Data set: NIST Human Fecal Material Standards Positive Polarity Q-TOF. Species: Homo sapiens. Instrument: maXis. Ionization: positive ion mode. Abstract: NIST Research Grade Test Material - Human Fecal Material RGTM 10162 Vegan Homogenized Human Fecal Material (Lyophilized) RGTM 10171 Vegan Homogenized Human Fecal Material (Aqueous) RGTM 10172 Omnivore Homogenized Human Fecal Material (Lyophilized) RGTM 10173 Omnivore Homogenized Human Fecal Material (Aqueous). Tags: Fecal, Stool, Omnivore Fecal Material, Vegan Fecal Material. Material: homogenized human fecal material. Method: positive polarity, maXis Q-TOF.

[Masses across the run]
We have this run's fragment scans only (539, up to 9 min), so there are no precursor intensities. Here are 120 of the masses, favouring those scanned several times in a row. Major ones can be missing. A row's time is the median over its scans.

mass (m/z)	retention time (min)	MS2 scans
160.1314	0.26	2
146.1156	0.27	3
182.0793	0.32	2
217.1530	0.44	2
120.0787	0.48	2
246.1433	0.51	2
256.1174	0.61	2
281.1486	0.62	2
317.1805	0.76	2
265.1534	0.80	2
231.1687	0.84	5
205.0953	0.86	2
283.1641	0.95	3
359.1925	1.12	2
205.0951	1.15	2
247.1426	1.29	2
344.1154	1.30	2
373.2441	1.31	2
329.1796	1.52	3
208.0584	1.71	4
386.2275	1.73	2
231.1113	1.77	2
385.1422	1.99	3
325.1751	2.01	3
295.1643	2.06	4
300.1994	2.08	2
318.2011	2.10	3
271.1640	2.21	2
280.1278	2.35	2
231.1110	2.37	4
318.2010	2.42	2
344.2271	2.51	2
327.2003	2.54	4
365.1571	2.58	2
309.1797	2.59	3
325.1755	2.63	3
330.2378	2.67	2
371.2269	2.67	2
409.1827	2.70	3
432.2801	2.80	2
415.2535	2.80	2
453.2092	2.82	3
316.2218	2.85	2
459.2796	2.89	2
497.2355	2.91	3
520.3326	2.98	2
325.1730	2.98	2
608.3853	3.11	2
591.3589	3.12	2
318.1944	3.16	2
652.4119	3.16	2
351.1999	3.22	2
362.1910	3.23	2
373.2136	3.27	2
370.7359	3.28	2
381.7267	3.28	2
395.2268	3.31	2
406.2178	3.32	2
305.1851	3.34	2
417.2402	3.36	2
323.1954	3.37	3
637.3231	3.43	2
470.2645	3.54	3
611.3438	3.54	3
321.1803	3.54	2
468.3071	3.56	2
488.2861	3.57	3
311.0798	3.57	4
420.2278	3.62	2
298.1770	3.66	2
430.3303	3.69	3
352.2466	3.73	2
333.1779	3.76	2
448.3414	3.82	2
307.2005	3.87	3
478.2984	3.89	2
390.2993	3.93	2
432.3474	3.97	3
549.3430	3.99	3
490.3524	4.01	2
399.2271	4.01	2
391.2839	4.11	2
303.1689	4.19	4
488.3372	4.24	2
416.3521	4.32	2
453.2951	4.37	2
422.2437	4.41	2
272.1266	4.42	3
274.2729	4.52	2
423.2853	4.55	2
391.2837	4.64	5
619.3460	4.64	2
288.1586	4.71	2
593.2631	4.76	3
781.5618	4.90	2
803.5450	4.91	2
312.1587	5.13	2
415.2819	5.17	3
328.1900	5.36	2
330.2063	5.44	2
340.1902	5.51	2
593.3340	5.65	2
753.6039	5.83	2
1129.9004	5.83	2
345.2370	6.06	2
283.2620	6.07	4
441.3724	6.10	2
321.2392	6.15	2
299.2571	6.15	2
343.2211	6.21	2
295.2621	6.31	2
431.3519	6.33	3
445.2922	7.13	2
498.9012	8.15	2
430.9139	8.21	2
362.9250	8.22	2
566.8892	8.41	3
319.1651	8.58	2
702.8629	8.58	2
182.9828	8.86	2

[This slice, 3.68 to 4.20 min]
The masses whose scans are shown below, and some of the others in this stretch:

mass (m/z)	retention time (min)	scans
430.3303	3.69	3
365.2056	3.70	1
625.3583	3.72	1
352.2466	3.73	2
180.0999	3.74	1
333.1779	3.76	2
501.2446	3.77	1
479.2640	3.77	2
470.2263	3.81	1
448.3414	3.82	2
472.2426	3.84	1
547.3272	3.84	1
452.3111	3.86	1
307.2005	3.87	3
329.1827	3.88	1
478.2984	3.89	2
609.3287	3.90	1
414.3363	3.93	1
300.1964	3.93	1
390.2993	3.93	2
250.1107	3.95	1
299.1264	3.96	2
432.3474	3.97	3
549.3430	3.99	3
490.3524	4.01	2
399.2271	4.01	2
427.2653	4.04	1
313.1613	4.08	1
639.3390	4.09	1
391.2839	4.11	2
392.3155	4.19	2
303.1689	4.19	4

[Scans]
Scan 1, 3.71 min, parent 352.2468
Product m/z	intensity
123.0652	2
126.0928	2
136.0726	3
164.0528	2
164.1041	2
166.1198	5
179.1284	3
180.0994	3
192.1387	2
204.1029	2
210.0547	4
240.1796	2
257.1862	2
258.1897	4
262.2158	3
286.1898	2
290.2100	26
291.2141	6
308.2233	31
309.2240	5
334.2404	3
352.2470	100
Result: Likely formula C20H33NO4 ([M+H]+, ion C20H34NO4+).

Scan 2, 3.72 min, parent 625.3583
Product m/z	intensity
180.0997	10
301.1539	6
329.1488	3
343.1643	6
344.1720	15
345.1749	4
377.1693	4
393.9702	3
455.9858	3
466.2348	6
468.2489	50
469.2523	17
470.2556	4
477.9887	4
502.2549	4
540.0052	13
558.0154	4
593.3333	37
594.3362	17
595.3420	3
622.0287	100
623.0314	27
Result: Likely formula C34H48N4O7 ([M+H]+, ion C34H49N4O7+). Likely class: Tetrapyrroles and derivatives.
Annotated peaks: 180.0997 C10H14NO2+ | 344.1720 C22H22N3O+ | 466.2348 C31H32NO3+ | 593.3333 C33H45N4O6+ loss of CH4O

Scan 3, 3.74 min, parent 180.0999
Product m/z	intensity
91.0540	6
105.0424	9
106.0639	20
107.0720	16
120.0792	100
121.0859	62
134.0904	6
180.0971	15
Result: Likely formula C10H13NO2 ([M+H]+, ion C10H14NO2+).
Annotated peaks: 91.0540 C7H7+ loss of C3H7NO2 | 106.0639 C7H8N+ loss of C3H6O2 | 120.0792 C8H10N+ loss of C2H4O2

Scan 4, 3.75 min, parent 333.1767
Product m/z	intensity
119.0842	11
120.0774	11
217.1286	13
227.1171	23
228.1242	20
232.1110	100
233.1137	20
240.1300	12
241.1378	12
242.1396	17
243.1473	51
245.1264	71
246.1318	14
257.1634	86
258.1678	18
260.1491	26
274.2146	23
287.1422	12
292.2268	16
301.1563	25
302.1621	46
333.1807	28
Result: Best ion formula, uncertain: C18H25N2O4+. A better scan would help confirm this.
Annotated peaks: 119.0842 C9H11+ | 227.1171 C14H15N2O+ | 232.1110 C17H14N+ | 243.1473 C15H19N2O+ loss of C3H6O3 | 245.1264 C14H17N2O2+ loss of C4H8O2 | 257.1634 C16H21N2O+ loss of C2H4O3 | 333.1807 precursor

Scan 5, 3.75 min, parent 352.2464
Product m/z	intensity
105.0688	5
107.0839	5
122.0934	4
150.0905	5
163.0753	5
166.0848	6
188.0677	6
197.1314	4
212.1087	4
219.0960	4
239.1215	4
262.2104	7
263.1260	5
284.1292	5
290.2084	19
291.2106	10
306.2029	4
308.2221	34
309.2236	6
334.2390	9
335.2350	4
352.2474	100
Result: Best ion formula, uncertain: C20H34NO4+.
Annotated peaks: 105.0688 C8H9+ | 107.0839 C8H11+ | 150.0905 C9H12NO+ | 163.0753 C10H11O2+ | 166.0848 C9H12NO2+ | 188.0677 C11H10NO2+ | 290.2084 C18H28NO2+ loss of C2H6O2 | 306.2029 C18H28NO3+ loss of C2H6O | 308.2221 C18H30NO3+ loss of C2H4O | 352.2474 precursor

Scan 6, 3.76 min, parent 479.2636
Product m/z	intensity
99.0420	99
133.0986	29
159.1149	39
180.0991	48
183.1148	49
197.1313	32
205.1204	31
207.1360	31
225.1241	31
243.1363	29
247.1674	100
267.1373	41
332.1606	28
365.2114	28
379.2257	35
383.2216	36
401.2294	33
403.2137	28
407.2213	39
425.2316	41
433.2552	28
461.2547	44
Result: Likely formula C26H38O8 ([M+H]+, ion C26H39O8+). A better scan would help confirm this.
Chance of each structure for C26H38O8 [M+H]+: C=C1CC2C(C)(CCC(=O)O)C(C(C)(C)O)CCC2(C)C2C(=O)OC(C)(C(=O)OC)C(=O)C12C: 0.17 | C=C1CC2C(C)(CCC(=O)O)C(C(C)(C)O)CCC2(C)C2(C(=O)OC)C(=O)C(C)(O)C(=O)C12C: 0.04 | other: 0.79
Annotated peaks: 99.0420 C5H7O2+ | 133.0986 C10H13+ | 159.1149 C12H15+ | 183.1148 C14H15+ | 197.1313 C15H17+ | 205.1204 C13H17O2+ | 207.1360 C13H19O2+ | 225.1241 C16H17O+ | 243.1363 C16H19O2+ | 247.1674 C16H23O2+ | 383.2216 C24H31O4+ | 401.2294 C24H33O5+ loss of C2H6O3 | 407.2213 C26H31O4+ | 425.2316 C26H33O5+ loss of 3 H2O | 433.2552 C25H37O6+ loss of CH2O2

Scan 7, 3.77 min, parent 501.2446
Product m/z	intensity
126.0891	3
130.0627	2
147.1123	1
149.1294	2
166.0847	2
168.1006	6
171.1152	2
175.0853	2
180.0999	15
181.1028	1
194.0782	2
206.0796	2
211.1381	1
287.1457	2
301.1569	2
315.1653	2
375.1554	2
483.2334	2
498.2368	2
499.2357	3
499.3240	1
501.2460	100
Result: Elutes with scan 6, and together they fit one molecule, C26H38O8, as [M+H]+ there and [M+Na]+ here. That would make the ion C26H38NaO8+.

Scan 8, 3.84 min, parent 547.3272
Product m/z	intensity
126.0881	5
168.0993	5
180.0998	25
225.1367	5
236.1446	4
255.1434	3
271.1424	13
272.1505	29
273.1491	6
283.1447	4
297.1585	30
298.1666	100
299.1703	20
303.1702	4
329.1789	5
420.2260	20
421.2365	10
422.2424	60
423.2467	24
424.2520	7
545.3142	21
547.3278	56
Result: Likely formula C32H42N4O4 ([M+H]+, ion C32H43N4O4+). A better scan would help confirm this.
Annotated peaks: 168.0993 C9H14NO2+ | 180.0998 C10H14NO2+ | 225.1367 C15H17N2+ | 271.1424 C16H19N2O2+ | 547.3278 precursor

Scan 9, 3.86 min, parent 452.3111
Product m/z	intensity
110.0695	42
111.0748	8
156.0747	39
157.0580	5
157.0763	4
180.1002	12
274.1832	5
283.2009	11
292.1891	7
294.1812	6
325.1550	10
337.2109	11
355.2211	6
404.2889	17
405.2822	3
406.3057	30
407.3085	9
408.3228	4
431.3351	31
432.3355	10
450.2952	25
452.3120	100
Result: Best ion formula, uncertain: C27H43NNaO3+. This ion alone may not settle the call.
Annotated peaks: 180.1002 C10H14NO2+ | 292.1891 C17H26NO3+ | 294.1812 C18H25NNaO+ | 337.2109 C21H30NaO2+ | 404.2889 C26H39NNaO+ loss of CH4O2 | 406.3057 C26H41NNaO+ loss of CH2O2 | 408.3228 C26H43NNaO+ loss of CO2 | 452.3120 precursor

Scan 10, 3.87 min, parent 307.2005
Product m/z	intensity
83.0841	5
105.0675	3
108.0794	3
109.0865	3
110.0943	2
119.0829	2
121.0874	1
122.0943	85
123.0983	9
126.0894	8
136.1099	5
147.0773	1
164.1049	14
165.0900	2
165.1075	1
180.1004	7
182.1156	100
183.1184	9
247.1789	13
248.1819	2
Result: Best ion formula, uncertain: C17H27N2O3+.
Annotated peaks: 83.0841 C6H11+ | 122.0943 C8H12N+ | 126.0894 C7H12NO+ | 136.1099 C9H14N+ | 164.1049 C10H14NO+ | 180.1004 C10H14NO2+ | 182.1156 C10H16NO2+ | 247.1789 C15H23N2O+ loss of C2H4O2

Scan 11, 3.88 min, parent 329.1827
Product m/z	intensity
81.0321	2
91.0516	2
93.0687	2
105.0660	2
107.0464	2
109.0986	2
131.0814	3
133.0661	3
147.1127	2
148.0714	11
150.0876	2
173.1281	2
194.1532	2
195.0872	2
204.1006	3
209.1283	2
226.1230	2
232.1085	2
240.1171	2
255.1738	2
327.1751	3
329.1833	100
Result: Best ion formula, uncertain: C17H26N2NaO3+.
Chance of each structure for C17H26N2O3 [M+Na]+: 8-[[4-(dimethylamino)benzoyl]amino]octanoic acid, CN(C)c1ccc(C(=O)NCCCCCCCC(=O)O)cc1: 0.13 | methyl 7-[[4-(dimethylamino)benzoyl]amino]heptanoate, COC(=O)CCCCCCNC(=O)c1ccc(N(C)C)cc1: 0.07 | 1-cyclohexyl-3-[2-(3,4-dimethoxyphenyl)ethyl]urea, COc1ccc(CCNC(=O)NC2CCCCC2)cc1OC: 0.06 | other: 0.74
Annotated peaks: 81.0321 C5H5O+ | 93.0687 C7H9+ | 107.0464 C5H8NaO+ | 148.0714 C7H11NNaO+ | 150.0876 C7H13NNaO+ | 194.1532 C12H20NO+ | 195.0872 C11H12N2Na+ | 204.1006 C12H14NO2+ | 329.1833 precursor

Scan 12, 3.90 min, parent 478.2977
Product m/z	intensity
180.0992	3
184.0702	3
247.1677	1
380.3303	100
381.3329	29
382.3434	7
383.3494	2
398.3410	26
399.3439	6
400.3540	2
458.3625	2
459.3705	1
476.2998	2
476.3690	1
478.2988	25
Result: Best ion formula, uncertain: C27H44NO4S+.
Annotated peaks: 380.3303 C27H42N+ loss of H2O4S | 382.3434 C27H44N+ loss of O4S | 398.3410 C27H44NO+ loss of SO3 | 478.2988 precursor

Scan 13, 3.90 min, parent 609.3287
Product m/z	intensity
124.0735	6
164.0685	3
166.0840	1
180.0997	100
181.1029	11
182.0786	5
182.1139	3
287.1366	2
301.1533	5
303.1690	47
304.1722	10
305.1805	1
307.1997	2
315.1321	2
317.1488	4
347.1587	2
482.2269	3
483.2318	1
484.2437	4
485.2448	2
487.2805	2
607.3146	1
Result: Likely formula C33H44N4O7 ([M+H]+, ion C33H45N4O7+). Likely class: Tetrapyrroles and derivatives.
Annotated peaks: 124.0735 C7H10NO+ | 180.0997 C10H14NO2+ | 182.0786 C9H12NO3+

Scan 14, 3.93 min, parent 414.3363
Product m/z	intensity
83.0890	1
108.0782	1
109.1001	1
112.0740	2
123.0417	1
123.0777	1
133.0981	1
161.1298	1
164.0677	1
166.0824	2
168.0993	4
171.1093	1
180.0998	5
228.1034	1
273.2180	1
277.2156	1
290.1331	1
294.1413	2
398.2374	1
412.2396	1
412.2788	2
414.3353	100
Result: Best ion formula, uncertain: C27H44NO2+. A better scan would help confirm this.

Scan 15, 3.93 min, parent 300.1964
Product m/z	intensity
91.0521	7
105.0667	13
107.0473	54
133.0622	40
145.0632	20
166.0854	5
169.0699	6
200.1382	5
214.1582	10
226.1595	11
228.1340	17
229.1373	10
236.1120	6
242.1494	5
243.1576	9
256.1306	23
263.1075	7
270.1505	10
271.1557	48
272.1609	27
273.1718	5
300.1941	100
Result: Composition C19H26NO2+; not identified further.
Annotated peaks: 91.0521 C7H7+ | 107.0473 C7H7O+ | 133.0622 C9H9O+ | 145.0632 C10H9O+ | 166.0854 C9H12NO2+ | 214.1582 C15H20N+ loss of C4H6O2 | 228.1340 C15H18NO+ loss of C4H8O | 242.1494 C16H20NO+ loss of C3H6O | 256.1306 C16H18NO2+ loss of C3H8 | 272.1609 C17H22NO2+ loss of C2H4 | 300.1941 precursor

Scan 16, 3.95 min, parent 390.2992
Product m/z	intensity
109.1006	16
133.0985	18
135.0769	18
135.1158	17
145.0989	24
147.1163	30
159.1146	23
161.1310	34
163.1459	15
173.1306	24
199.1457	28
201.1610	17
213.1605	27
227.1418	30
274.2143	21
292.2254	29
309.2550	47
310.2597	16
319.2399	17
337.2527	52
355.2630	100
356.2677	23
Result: Likely formula C24H39NO3 ([M+H]+, ion C24H40NO3+). Likely class: Steroids and steroid derivatives.
Annotated peaks: 109.1006 C8H13+ | 133.0985 C10H13+ | 135.1158 C10H15+ | 145.0989 C11H13+ | 147.1163 C11H15+ | 159.1146 C12H15+ | 161.1310 C12H17+ | 163.1459 C12H19+ | 173.1306 C13H17+ | 199.1457 C15H19+ | 201.1610 C15H21+ | 213.1605 C16H21+ | 274.2143 C18H28NO+ | 292.2254 C18H30NO2+ loss of C6H10O | 309.2550 C23H33+ | 319.2399 C24H31+ | 337.2527 C24H33O+ loss of 2 H2O + NH3 | 355.2630 C24H35O2+ loss of H2O + NH3

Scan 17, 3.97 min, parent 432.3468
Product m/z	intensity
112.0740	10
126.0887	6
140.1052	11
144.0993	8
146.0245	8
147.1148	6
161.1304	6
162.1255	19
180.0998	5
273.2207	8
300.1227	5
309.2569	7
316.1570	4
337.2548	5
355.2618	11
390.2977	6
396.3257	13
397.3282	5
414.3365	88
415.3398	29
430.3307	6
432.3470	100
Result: Likely formula C27H45NO3 ([M+H]+, ion C27H46NO3+). Likely class: Steroids and steroid derivatives.
Annotated peaks: 112.0740 C6H10NO+ | 126.0887 C7H12NO+ | 140.1052 C8H14NO+ | 144.0993 C7H14NO2+ | 147.1148 C11H15+ | 161.1304 C12H17+ | 162.1255 C11H16N+ | 180.0998 C10H14NO2+ | 273.2207 C19H29O+ | 355.2618 C24H35O2+ | 390.2977 C24H40NO3+ loss of C3H6 | 396.3257 C27H42NO+ loss of 2 H2O | 414.3365 C27H44NO2+ loss of H2O | 432.3470 precursor

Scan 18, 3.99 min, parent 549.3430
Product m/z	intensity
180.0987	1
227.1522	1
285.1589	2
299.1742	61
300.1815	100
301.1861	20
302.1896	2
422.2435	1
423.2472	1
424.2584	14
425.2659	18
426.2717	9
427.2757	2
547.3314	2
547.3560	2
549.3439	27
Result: Likely formula C32H44N4O4 ([M+H]+, ion C32H45N4O4+). Likely class: Tetrapyrroles and derivatives. A better scan would help confirm this.
Annotated peaks: 425.2659 C27H37O4+ | 549.3439 precursor

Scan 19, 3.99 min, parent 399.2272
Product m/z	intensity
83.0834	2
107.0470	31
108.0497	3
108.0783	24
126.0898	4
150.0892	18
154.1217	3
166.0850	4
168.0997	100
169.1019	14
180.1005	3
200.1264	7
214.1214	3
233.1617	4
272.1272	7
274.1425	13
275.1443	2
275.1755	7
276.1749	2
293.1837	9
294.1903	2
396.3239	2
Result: Likely formula C23H30N2O4 ([M+H]+, ion C23H31N2O4+).
Annotated peaks: 107.0470 C7H7O+ | 108.0783 C7H10N+ | 150.0892 C9H12NO+ | 168.0997 C9H14NO2+ | 200.1264 C10H18NO3+ | 233.1617 C14H21N2O+ | 272.1272 C16H18NO3+ | 274.1425 C16H20NO3+ | 293.1837 C16H25N2O3+

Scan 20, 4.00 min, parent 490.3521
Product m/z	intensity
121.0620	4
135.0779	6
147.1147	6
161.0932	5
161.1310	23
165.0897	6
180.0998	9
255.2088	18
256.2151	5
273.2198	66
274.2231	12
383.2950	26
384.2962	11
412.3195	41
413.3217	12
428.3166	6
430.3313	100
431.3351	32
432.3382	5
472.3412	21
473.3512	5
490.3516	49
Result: Likely formula C29H47NO5 ([M+H]+, ion C29H48NO5+).
Chance of each structure for C29H47NO5 [M+H]+: CC(=O)OC1CC(CO)CNC12OC1CC3C4CCC5CC(O)CCC5(C)C4CCC3(C)C1C2C (in silico): 0.15 | CC(=O)OC1CCC2(C)C(CCC3C2CCC2(C)C3CC3OC4(NCC(CO)CC4O)C(C)C32)C1 (in silico): 0.03 | other: 0.82
Annotated peaks: 135.0779 C9H11O+ | 147.1147 C11H15+ | 161.0932 C11H13O+ | 161.1310 C12H17+ | 165.0897 C10H13O2+ | 180.0998 C10H14NO2+ | 255.2088 C19H27+ | 273.2198 C19H29O+ | 412.3195 C27H42NO2+ loss of C2H6O3 | 430.3313 C27H44NO3+ loss of C2H4O2 | 472.3412 C29H46NO4+ loss of H2O | 490.3516 precursor

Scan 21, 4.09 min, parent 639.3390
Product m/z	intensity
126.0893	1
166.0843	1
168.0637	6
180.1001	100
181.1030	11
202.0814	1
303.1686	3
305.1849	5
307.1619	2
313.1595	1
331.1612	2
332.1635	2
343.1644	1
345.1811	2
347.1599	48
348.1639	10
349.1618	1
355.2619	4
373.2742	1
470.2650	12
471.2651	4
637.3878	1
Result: Likely formula C34H46N4O8 ([M+H]+, ion C34H47N4O8+).
Annotated peaks: 168.0637 C8H10NO3+ | 180.1001 C10H14NO2+

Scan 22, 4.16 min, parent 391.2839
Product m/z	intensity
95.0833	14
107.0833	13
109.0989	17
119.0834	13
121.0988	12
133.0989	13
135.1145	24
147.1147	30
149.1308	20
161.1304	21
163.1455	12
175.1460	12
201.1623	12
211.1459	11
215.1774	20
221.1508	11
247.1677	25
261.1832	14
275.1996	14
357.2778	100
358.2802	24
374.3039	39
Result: Likely formula C24H38O4 ([M+H]+, ion C24H39O4+).
Annotated peaks: 95.0833 C7H11+ | 107.0833 C8H11+ | 109.0989 C8H13+ | 119.0834 C9H11+ | 121.0988 C9H13+ | 133.0989 C10H13+ | 135.1145 C10H15+ | 147.1147 C11H15+ | 149.1308 C11H17+ | 161.1304 C12H17+ | 163.1455 C12H19+ | 175.1460 C13H19+ | 201.1623 C15H21+ | 211.1459 C16H19+ | 215.1774 C16H23+ | 221.1508 C14H21O2+ | 247.1677 C16H23O2+ | 261.1832 C17H25O2+ | 275.1996 C18H27O2+

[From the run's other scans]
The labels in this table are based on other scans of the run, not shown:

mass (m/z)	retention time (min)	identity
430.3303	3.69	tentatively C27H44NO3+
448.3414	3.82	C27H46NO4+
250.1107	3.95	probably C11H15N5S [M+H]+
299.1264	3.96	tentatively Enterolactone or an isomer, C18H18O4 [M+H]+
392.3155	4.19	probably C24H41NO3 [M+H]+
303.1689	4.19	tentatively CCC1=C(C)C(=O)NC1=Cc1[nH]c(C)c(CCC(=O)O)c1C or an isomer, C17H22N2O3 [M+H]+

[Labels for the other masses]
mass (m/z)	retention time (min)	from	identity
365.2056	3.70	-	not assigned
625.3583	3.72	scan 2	probably C34H48N4O7 [M+H]+
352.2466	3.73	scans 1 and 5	probably C20H33NO4 [M+H]+
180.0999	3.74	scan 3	probably C10H13NO2 [M+H]+
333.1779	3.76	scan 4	tentatively C18H25N2O4+
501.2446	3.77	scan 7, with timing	probably [M+Na]+ of the molecule that gives 479.2640 (C26H38O8)
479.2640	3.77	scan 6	probably C26H38O8 [M+H]+
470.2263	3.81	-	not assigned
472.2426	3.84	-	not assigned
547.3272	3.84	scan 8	probably C32H42N4O4 [M+H]+
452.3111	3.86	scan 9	tentatively C27H43NNaO3+
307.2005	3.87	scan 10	tentatively C17H27N2O3+
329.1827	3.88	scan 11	tentatively C17H26N2NaO3+
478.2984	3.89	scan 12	tentatively C27H44NO4S+
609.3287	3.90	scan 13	probably C33H44N4O7 [M+H]+
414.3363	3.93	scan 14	tentatively C27H44NO2+
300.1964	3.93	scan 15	C19H26NO2+
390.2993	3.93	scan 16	probably C24H39NO3 [M+H]+
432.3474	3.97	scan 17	probably C27H45NO3 [M+H]+
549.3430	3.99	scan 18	probably C32H44N4O4 [M+H]+
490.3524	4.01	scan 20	probably C29H47NO5 [M+H]+
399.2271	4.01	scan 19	probably C23H30N2O4 [M+H]+
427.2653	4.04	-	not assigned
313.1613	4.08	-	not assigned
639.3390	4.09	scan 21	probably C34H46N4O8 [M+H]+
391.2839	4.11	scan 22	probably C24H38O4 [M+H]+

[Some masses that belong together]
- At 3.77 min, 2 masses probably come from one molecule, C26H38O8: 479.2640 [M+H]+ and 501.2446 [M+Na]+.